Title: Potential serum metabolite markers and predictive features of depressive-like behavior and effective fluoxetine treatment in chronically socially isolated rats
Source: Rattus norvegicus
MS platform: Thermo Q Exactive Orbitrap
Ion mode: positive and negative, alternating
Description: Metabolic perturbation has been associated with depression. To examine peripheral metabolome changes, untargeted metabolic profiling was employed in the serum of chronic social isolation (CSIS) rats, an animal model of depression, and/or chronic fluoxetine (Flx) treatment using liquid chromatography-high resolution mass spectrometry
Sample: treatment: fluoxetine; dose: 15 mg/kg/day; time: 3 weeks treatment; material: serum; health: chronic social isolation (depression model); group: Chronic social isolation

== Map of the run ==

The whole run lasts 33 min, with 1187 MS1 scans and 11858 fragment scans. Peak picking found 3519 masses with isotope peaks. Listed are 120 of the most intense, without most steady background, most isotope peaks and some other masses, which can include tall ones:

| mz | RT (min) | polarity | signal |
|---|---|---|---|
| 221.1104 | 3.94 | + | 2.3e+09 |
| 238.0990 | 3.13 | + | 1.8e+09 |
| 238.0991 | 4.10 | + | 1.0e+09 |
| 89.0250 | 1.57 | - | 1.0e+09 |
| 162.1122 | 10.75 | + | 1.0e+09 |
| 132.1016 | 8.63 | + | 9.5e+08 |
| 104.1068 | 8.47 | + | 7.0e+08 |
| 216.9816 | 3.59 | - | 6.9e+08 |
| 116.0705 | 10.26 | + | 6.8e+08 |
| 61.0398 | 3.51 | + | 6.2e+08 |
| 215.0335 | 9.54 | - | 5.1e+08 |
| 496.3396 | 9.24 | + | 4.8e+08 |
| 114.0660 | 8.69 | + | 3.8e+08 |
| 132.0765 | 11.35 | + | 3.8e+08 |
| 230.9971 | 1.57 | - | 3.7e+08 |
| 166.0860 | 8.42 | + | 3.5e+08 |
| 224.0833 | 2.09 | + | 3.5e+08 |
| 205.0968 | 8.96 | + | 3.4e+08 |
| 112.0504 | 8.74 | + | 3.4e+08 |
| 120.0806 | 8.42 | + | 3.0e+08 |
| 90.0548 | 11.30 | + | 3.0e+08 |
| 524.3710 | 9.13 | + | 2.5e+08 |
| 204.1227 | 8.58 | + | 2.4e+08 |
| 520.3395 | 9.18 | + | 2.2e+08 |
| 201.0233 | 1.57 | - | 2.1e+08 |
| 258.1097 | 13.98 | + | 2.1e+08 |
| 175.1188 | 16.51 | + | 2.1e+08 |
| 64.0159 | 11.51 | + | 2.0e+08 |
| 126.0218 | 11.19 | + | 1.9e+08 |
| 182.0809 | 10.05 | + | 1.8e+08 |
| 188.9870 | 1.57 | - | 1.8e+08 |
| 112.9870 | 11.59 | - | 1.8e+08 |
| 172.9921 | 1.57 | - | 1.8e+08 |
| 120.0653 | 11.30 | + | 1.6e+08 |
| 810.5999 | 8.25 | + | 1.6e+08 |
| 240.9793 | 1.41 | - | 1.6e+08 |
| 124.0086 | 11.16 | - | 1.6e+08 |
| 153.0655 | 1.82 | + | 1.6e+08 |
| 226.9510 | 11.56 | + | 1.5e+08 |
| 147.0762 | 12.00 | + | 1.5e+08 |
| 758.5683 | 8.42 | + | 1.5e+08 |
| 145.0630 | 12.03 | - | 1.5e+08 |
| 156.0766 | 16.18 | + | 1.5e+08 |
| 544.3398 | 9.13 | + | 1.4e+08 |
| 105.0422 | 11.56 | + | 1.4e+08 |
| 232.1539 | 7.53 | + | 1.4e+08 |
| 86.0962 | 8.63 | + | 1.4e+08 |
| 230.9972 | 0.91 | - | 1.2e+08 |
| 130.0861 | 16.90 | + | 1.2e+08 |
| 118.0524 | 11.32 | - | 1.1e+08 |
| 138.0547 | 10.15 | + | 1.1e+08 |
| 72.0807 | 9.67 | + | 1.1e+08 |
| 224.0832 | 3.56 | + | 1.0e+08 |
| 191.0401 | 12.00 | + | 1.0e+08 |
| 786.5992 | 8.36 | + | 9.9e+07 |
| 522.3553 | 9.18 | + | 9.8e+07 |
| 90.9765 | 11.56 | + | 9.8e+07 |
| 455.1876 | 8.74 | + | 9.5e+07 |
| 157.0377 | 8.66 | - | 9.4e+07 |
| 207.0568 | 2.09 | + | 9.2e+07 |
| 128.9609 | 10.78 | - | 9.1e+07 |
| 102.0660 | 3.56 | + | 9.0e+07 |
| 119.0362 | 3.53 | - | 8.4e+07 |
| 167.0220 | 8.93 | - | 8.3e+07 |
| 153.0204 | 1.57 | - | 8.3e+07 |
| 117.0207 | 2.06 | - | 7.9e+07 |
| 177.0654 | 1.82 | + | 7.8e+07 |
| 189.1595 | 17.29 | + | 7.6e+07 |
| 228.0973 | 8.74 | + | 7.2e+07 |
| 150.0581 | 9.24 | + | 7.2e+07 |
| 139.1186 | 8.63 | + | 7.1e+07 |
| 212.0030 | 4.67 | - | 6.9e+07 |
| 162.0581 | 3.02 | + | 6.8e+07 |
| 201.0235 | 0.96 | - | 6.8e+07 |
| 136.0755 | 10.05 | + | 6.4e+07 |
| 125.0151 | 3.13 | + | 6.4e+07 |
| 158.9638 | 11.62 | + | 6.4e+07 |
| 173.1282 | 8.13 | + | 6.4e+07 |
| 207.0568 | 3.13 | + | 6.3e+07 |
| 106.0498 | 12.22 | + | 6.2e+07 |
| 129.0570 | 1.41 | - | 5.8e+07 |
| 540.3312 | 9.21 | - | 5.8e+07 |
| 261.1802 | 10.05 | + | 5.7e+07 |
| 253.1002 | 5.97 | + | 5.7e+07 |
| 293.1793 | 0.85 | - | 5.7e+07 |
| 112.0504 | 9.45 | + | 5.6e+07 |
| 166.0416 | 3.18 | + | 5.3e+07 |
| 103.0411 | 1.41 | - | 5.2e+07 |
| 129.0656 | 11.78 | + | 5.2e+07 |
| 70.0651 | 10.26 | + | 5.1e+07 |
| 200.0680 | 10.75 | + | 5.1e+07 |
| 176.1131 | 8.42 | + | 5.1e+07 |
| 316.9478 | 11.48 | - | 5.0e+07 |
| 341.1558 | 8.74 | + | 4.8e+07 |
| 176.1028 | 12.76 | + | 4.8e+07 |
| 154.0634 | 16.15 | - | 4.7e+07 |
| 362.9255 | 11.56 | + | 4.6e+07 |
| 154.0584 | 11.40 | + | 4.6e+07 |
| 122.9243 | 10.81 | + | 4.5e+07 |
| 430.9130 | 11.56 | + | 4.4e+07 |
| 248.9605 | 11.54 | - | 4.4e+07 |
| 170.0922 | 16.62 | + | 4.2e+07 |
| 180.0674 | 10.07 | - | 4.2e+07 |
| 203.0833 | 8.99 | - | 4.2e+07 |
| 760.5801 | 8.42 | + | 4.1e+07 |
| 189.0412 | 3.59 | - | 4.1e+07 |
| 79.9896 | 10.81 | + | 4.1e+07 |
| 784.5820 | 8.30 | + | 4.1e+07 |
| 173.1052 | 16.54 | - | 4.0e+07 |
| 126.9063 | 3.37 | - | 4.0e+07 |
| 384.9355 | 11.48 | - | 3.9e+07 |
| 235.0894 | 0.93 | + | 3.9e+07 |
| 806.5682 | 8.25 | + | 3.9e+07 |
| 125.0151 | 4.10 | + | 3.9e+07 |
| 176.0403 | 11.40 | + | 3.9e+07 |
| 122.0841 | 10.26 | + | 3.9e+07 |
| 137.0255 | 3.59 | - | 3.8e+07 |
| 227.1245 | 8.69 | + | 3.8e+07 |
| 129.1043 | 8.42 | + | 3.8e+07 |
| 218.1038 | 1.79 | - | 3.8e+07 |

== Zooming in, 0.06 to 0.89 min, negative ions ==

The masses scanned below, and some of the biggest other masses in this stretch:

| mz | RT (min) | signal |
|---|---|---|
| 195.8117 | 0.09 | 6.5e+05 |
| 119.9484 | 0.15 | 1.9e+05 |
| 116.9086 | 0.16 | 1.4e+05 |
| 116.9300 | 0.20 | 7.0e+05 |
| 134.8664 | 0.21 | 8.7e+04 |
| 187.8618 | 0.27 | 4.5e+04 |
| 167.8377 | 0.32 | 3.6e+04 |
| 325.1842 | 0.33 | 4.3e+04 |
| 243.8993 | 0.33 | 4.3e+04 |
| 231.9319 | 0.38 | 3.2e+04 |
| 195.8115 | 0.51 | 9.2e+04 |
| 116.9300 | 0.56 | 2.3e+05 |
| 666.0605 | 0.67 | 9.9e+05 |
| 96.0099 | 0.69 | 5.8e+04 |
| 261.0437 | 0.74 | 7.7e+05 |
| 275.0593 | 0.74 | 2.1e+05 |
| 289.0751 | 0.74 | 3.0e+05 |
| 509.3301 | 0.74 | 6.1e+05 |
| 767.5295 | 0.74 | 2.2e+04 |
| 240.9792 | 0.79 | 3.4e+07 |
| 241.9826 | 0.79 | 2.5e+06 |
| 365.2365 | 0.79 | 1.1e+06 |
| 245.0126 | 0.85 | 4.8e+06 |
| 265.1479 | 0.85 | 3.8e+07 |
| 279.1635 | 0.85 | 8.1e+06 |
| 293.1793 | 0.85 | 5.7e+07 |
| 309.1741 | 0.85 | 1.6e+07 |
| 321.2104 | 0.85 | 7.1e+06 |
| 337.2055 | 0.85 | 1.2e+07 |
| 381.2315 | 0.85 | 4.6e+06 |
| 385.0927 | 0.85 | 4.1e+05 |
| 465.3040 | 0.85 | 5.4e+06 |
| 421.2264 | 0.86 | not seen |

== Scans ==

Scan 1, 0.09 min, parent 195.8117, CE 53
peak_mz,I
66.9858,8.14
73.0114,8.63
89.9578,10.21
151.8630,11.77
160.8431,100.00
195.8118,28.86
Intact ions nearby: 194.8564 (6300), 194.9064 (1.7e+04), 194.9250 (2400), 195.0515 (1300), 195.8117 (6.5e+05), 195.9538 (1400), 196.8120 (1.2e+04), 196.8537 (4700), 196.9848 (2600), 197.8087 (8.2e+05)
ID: Likely inorganic or metal-containing ion. Confidence 0.65.

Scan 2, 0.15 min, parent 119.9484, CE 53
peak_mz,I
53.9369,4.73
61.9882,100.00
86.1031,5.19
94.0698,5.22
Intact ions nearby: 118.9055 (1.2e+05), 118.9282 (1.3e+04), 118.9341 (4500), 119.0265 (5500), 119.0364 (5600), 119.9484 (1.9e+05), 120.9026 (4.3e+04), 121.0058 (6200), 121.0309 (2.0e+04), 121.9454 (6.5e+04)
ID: Likely inorganic or metal-containing ion. Confidence 0.65.

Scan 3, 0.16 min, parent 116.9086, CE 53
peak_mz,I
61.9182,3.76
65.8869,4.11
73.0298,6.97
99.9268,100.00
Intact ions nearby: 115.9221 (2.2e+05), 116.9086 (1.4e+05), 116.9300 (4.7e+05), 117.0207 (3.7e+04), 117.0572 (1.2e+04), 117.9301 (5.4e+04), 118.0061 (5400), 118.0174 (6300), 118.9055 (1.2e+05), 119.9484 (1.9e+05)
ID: Likely inorganic or metal-containing ion. Confidence 0.65. The spectrum may be mixed.

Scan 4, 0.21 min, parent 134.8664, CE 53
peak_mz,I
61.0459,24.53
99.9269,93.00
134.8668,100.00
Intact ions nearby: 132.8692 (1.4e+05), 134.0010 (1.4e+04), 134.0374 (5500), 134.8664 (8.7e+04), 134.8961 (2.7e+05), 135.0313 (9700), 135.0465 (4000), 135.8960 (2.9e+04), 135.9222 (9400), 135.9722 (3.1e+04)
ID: Likely inorganic or metal-containing ion. A better scan would help confirm this. Confidence 0.78. The spectrum may be mixed.

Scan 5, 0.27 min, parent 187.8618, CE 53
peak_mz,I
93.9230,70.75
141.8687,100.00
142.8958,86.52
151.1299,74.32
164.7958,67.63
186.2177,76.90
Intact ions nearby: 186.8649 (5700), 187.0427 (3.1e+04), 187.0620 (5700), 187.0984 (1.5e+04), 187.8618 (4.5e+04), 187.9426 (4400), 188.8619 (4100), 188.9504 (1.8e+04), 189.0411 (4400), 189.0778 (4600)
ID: Likely inorganic or metal-containing ion. Confidence 0.65.

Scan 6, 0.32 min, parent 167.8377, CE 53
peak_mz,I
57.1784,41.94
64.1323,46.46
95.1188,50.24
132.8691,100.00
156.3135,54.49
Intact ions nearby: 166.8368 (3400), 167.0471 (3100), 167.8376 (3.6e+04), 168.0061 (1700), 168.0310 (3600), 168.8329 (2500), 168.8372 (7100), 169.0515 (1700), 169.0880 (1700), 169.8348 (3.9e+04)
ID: Likely inorganic or metal-containing ion. A better scan would help confirm this. Confidence 0.78.

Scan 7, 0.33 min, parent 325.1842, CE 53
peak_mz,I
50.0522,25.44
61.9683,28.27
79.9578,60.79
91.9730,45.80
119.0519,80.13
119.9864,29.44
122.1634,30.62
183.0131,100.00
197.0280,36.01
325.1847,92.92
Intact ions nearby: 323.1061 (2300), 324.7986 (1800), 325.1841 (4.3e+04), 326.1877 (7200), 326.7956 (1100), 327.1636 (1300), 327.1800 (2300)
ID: Best ion formula, uncertain: C18H29O3S-. Confidence 0.55.
Peak formulas, by exact mass: m/z 183.0131 C8H7O3S- | m/z 197.0280 C9H9O3S- | m/z 325.1847 C18H29O3S- (precursor)
Ranked candidates for C18H30O3S [M-H]-: 28% Dodecylbenzenesulfonic acid, CCCCCCCCCCCCc1ccc(S(=O)(=O)O)cc1 | 5% 4-dodecan-3-ylbenzenesulfonic acid, CCCCCCCCCC(CC)c1ccc(S(=O)(=O)O)cc1 | 3% 4-dodecan-2-ylbenzenesulfonic acid, CCCCCCCCCCC(C)c1ccc(S(=O)(=O)O)cc1 | 64% not listed

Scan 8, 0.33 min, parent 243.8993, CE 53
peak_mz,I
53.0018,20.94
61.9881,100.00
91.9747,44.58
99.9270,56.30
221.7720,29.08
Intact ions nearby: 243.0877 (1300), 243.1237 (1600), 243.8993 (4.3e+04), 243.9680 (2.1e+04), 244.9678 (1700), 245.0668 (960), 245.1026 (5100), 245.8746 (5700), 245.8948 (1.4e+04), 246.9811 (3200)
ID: Likely inorganic or metal-containing ion. Confidence 0.65.

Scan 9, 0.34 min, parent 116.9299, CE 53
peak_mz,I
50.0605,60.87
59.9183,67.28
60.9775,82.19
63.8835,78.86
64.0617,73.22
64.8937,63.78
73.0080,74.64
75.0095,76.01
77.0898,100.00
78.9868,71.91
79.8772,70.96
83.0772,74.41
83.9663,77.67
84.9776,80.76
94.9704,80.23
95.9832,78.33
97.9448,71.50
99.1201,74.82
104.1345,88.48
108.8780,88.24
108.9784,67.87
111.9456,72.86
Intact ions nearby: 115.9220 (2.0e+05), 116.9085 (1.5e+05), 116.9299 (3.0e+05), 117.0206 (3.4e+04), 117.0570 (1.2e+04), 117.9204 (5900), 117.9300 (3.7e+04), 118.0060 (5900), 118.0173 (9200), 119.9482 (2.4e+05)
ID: Likely inorganic or metal-containing ion. Confidence 0.65.

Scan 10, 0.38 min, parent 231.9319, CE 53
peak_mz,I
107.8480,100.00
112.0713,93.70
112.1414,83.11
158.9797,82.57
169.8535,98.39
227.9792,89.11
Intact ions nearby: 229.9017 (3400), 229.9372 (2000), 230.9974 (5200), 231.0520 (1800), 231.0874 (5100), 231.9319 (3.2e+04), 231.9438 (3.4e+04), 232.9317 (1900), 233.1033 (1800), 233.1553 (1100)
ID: Likely inorganic or metal-containing ion. Confidence 0.65. The spectrum may be mixed.

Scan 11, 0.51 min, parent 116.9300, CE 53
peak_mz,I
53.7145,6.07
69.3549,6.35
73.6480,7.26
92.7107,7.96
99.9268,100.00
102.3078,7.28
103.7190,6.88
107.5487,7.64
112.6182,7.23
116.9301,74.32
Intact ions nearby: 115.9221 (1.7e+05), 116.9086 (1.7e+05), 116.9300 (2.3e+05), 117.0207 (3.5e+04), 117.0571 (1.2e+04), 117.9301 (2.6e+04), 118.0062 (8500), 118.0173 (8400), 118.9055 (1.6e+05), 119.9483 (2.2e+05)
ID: Likely inorganic or metal-containing ion. A better scan would help confirm this. Confidence 0.78. The spectrum may be mixed.

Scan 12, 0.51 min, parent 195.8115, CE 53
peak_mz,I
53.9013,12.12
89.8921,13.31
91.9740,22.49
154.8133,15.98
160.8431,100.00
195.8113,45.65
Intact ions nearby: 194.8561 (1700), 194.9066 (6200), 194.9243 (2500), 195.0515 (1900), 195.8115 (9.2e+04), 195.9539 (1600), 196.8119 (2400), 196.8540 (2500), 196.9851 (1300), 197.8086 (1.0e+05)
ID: Likely inorganic or metal-containing ion. Confidence 0.65.

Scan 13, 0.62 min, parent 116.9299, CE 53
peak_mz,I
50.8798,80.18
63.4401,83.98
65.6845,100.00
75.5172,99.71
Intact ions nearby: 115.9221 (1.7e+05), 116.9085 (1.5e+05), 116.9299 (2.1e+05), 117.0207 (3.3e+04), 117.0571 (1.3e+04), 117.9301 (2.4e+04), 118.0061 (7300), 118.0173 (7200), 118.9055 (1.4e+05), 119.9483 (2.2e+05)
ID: Likely inorganic or metal-containing ion. A better scan would help confirm this. Confidence 0.78. The spectrum may be mixed.

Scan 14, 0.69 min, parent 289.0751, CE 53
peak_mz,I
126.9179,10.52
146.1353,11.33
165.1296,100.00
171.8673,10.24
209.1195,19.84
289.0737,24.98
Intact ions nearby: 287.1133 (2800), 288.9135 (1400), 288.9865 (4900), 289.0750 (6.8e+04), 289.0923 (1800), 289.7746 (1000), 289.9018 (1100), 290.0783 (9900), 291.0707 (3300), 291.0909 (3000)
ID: Best ion formula, uncertain: C12H17O6S-. A better scan would help confirm this. Confidence 0.76.
Peak formulas, by exact mass: m/z 165.1296 C11H17O- | m/z 209.1195 C12H17O3- | m/z 289.0737 C12H17O6S- (precursor)

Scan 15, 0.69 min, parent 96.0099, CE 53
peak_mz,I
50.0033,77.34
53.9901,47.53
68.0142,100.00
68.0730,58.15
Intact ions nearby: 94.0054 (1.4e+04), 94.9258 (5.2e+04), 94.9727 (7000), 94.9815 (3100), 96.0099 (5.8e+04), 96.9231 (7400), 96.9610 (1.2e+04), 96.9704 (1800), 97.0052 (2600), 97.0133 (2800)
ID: Best ion formula, uncertain: C4H2NO2-. Confidence 0.72.
Peak formulas, by exact mass: m/z 50.0033 C3N- | m/z 68.0142 C3H2NO-

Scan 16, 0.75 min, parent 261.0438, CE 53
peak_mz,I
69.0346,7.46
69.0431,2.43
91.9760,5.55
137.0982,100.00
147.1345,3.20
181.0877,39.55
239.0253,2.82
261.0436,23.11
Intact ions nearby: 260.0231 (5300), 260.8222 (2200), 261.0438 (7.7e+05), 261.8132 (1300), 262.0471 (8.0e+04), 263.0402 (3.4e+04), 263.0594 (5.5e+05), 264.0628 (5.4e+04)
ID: Best ion formula, uncertain: C10H13O6S-. Confidence 0.71.
Peak formulas, by exact mass: m/z 69.0346 C4H5O- | m/z 137.0982 C9H13O- | m/z 181.0877 C10H13O3- | m/z 261.0436 C10H13O6S- (precursor)

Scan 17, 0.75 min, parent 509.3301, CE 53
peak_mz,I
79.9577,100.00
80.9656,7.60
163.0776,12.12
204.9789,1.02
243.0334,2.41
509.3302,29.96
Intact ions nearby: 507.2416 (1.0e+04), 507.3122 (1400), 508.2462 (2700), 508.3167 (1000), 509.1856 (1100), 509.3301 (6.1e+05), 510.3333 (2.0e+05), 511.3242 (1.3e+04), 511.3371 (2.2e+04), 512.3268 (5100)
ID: Likely formula C29H50O5S ([M-H]-, ion C29H49O5S-). Confidence 0.87. Class: Prenol lipids.
Peak formulas, by exact mass: m/z 80.9656 HO3S- | m/z 163.0776 C10H11O2- | m/z 509.3302 C29H49O5S- (precursor)
Ranked candidates for C29H50O5S [M-H]-: 21% Cc1c(C)c2c(c(C)c1OS(=O)(=O)O)CCC(C)(CCCC(C)CCCC(C)CCCC(C)C)O2 (in silico) | 79% not listed

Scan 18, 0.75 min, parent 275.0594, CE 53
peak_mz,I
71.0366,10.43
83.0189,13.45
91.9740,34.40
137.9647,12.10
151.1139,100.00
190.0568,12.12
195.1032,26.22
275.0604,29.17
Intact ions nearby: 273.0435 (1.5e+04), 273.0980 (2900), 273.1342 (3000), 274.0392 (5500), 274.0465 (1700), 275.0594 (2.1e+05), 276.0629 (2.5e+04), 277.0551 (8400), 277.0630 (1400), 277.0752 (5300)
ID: Best ion formula, uncertain: C11H15O6S-. A better scan would help confirm this. Confidence 0.80.
Peak formulas, by exact mass: m/z 151.1139 C10H15O- | m/z 195.1032 C11H15O3- | m/z 275.0604 C11H15O6S- (precursor)

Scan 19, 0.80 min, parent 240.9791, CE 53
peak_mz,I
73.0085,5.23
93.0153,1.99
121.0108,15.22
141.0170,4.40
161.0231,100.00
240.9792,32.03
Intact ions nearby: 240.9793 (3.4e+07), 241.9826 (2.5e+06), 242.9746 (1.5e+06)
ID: Likely formula C7H5F3O4S ([M-H]-, ion C7H4F3O4S-). Confidence 0.72. Class: Organic sulfuric acids and derivatives.
Peak formulas, by exact mass: m/z 161.0231 C7H4F3O- | m/z 240.9792 C7H4F3O4S- (precursor)

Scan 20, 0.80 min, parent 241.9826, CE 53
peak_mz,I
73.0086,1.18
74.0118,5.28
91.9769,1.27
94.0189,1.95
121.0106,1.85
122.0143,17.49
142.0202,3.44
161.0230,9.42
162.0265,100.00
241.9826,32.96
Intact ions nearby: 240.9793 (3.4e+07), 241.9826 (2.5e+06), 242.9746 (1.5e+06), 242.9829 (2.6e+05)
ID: Best ion formula, uncertain: C7H4F3O4S-. What was isolated is the M+1 isotope of that ion.

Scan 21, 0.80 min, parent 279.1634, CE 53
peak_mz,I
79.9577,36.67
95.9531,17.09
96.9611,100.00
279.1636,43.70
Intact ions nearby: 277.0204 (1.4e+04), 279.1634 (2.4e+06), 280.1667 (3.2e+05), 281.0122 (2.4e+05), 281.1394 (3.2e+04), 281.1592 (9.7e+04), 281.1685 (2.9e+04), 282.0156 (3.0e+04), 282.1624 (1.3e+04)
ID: Likely calcium adduct ion: CaC15H27O2-. Confidence 0.83.

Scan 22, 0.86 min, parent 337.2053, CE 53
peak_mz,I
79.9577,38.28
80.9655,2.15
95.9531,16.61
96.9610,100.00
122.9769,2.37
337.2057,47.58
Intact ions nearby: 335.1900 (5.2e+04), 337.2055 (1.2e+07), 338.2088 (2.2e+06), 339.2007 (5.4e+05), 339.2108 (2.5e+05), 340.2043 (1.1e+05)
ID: [M-H]- of C16H34O5S; a weak lead is 2-tetradecoxyethyl hydrogen sulfate, CCCCCCCCCCCCCCOCCOS(=O)(=O)O or something close to it. Confidence 0.66. Class: Organic sulfuric acids and derivatives.
Peak formulas, by exact mass: m/z 96.9610 HO4S- | m/z 337.2057 C16H33O5S- (precursor)

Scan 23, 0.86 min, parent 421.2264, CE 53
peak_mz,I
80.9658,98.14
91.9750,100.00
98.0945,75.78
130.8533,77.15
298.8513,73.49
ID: [M-H]- of C20H38O7S; a weak lead is Docusate, CCCCC(CC)COC(=O)CC(C(=O)OCC(CC)CCCC)S(=O)(=O)O or something close to it.

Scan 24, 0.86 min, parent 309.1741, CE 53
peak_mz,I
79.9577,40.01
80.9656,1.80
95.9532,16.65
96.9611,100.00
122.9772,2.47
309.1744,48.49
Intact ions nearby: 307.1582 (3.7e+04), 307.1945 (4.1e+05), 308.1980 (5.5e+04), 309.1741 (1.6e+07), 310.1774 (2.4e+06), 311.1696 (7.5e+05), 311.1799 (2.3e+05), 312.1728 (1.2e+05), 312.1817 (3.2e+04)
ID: [M-H]- of C14H30O5S; a weak lead is C12-ae1s (tentative), CCCCCCCCCCCCOCCOS(=O)(=O)O or something close to it. Confidence 0.64. Class: Organic sulfuric acids and derivatives.
Peak formulas, by exact mass: m/z 96.9611 HO4S- | m/z 309.1744 C14H29O5S- (precursor)

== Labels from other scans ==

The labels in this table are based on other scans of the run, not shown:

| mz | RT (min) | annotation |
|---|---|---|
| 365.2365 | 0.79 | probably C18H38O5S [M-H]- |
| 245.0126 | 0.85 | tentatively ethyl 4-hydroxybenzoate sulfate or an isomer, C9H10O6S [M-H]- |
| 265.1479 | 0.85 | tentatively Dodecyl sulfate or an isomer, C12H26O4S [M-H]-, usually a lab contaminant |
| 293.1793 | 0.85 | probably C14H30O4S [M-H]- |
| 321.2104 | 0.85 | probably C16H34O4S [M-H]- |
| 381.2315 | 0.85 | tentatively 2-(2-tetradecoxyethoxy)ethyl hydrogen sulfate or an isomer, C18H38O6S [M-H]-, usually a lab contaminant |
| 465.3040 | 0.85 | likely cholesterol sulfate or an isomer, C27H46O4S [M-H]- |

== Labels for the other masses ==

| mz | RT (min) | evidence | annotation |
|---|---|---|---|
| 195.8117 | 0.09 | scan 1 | probably an inorganic or metal-containing ion |
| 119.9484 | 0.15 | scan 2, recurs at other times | probably an inorganic or metal-containing ion (perhaps background, or a peak's tail) |
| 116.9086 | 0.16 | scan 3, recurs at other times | probably an inorganic or metal-containing ion (perhaps background, or a peak's tail) |
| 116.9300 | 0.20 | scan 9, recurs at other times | probably an inorganic or metal-containing ion (perhaps background, or a peak's tail) |
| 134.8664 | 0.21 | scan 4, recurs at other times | probably an inorganic or metal-containing ion (perhaps background, or a peak's tail) |
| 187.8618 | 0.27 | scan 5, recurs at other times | probably an inorganic or metal-containing ion (perhaps background, or a peak's tail) |
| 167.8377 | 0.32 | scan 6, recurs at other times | probably an inorganic or metal-containing ion (perhaps background, or a peak's tail) |
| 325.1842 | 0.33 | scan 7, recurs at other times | tentatively C18H29O3S- (perhaps background, or a peak's tail) |
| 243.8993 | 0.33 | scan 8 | probably an inorganic or metal-containing ion |
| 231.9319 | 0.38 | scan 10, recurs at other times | probably an inorganic or metal-containing ion (perhaps background, or a peak's tail) |
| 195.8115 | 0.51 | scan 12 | probably an inorganic or metal-containing ion |
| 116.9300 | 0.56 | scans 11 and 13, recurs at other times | probably an inorganic or metal-containing ion (perhaps background, or a peak's tail) |
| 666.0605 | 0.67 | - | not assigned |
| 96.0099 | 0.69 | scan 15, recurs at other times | tentatively C4H2NO2- (perhaps background, or a peak's tail) |
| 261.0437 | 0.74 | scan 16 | tentatively C10H13O6S- |
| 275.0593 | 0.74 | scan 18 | tentatively C11H15O6S- |
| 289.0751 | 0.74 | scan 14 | tentatively C12H17O6S- |
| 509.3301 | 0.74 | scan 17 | probably C29H50O5S [M-H]- |
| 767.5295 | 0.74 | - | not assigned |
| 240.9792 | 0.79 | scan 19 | probably C7H5F3O4S [M-H]- |
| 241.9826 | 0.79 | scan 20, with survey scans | probably an isotope peak of 240.9792 |
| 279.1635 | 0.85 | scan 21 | probably a calcium adduct ion |
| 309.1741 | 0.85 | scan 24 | tentatively C12-ae1s (tentative) or an isomer, C14H30O5S [M-H]-, usually a lab contaminant |
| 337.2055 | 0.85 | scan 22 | tentatively 2-tetradecoxyethyl hydrogen sulfate or an isomer, C16H34O5S [M-H]-, usually a lab contaminant |
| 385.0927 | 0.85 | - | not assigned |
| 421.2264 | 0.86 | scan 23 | tentatively Docusate or an isomer, C20H38O7S [M-H]-, usually a lab contaminant (not in the survey scan, so doubtful) |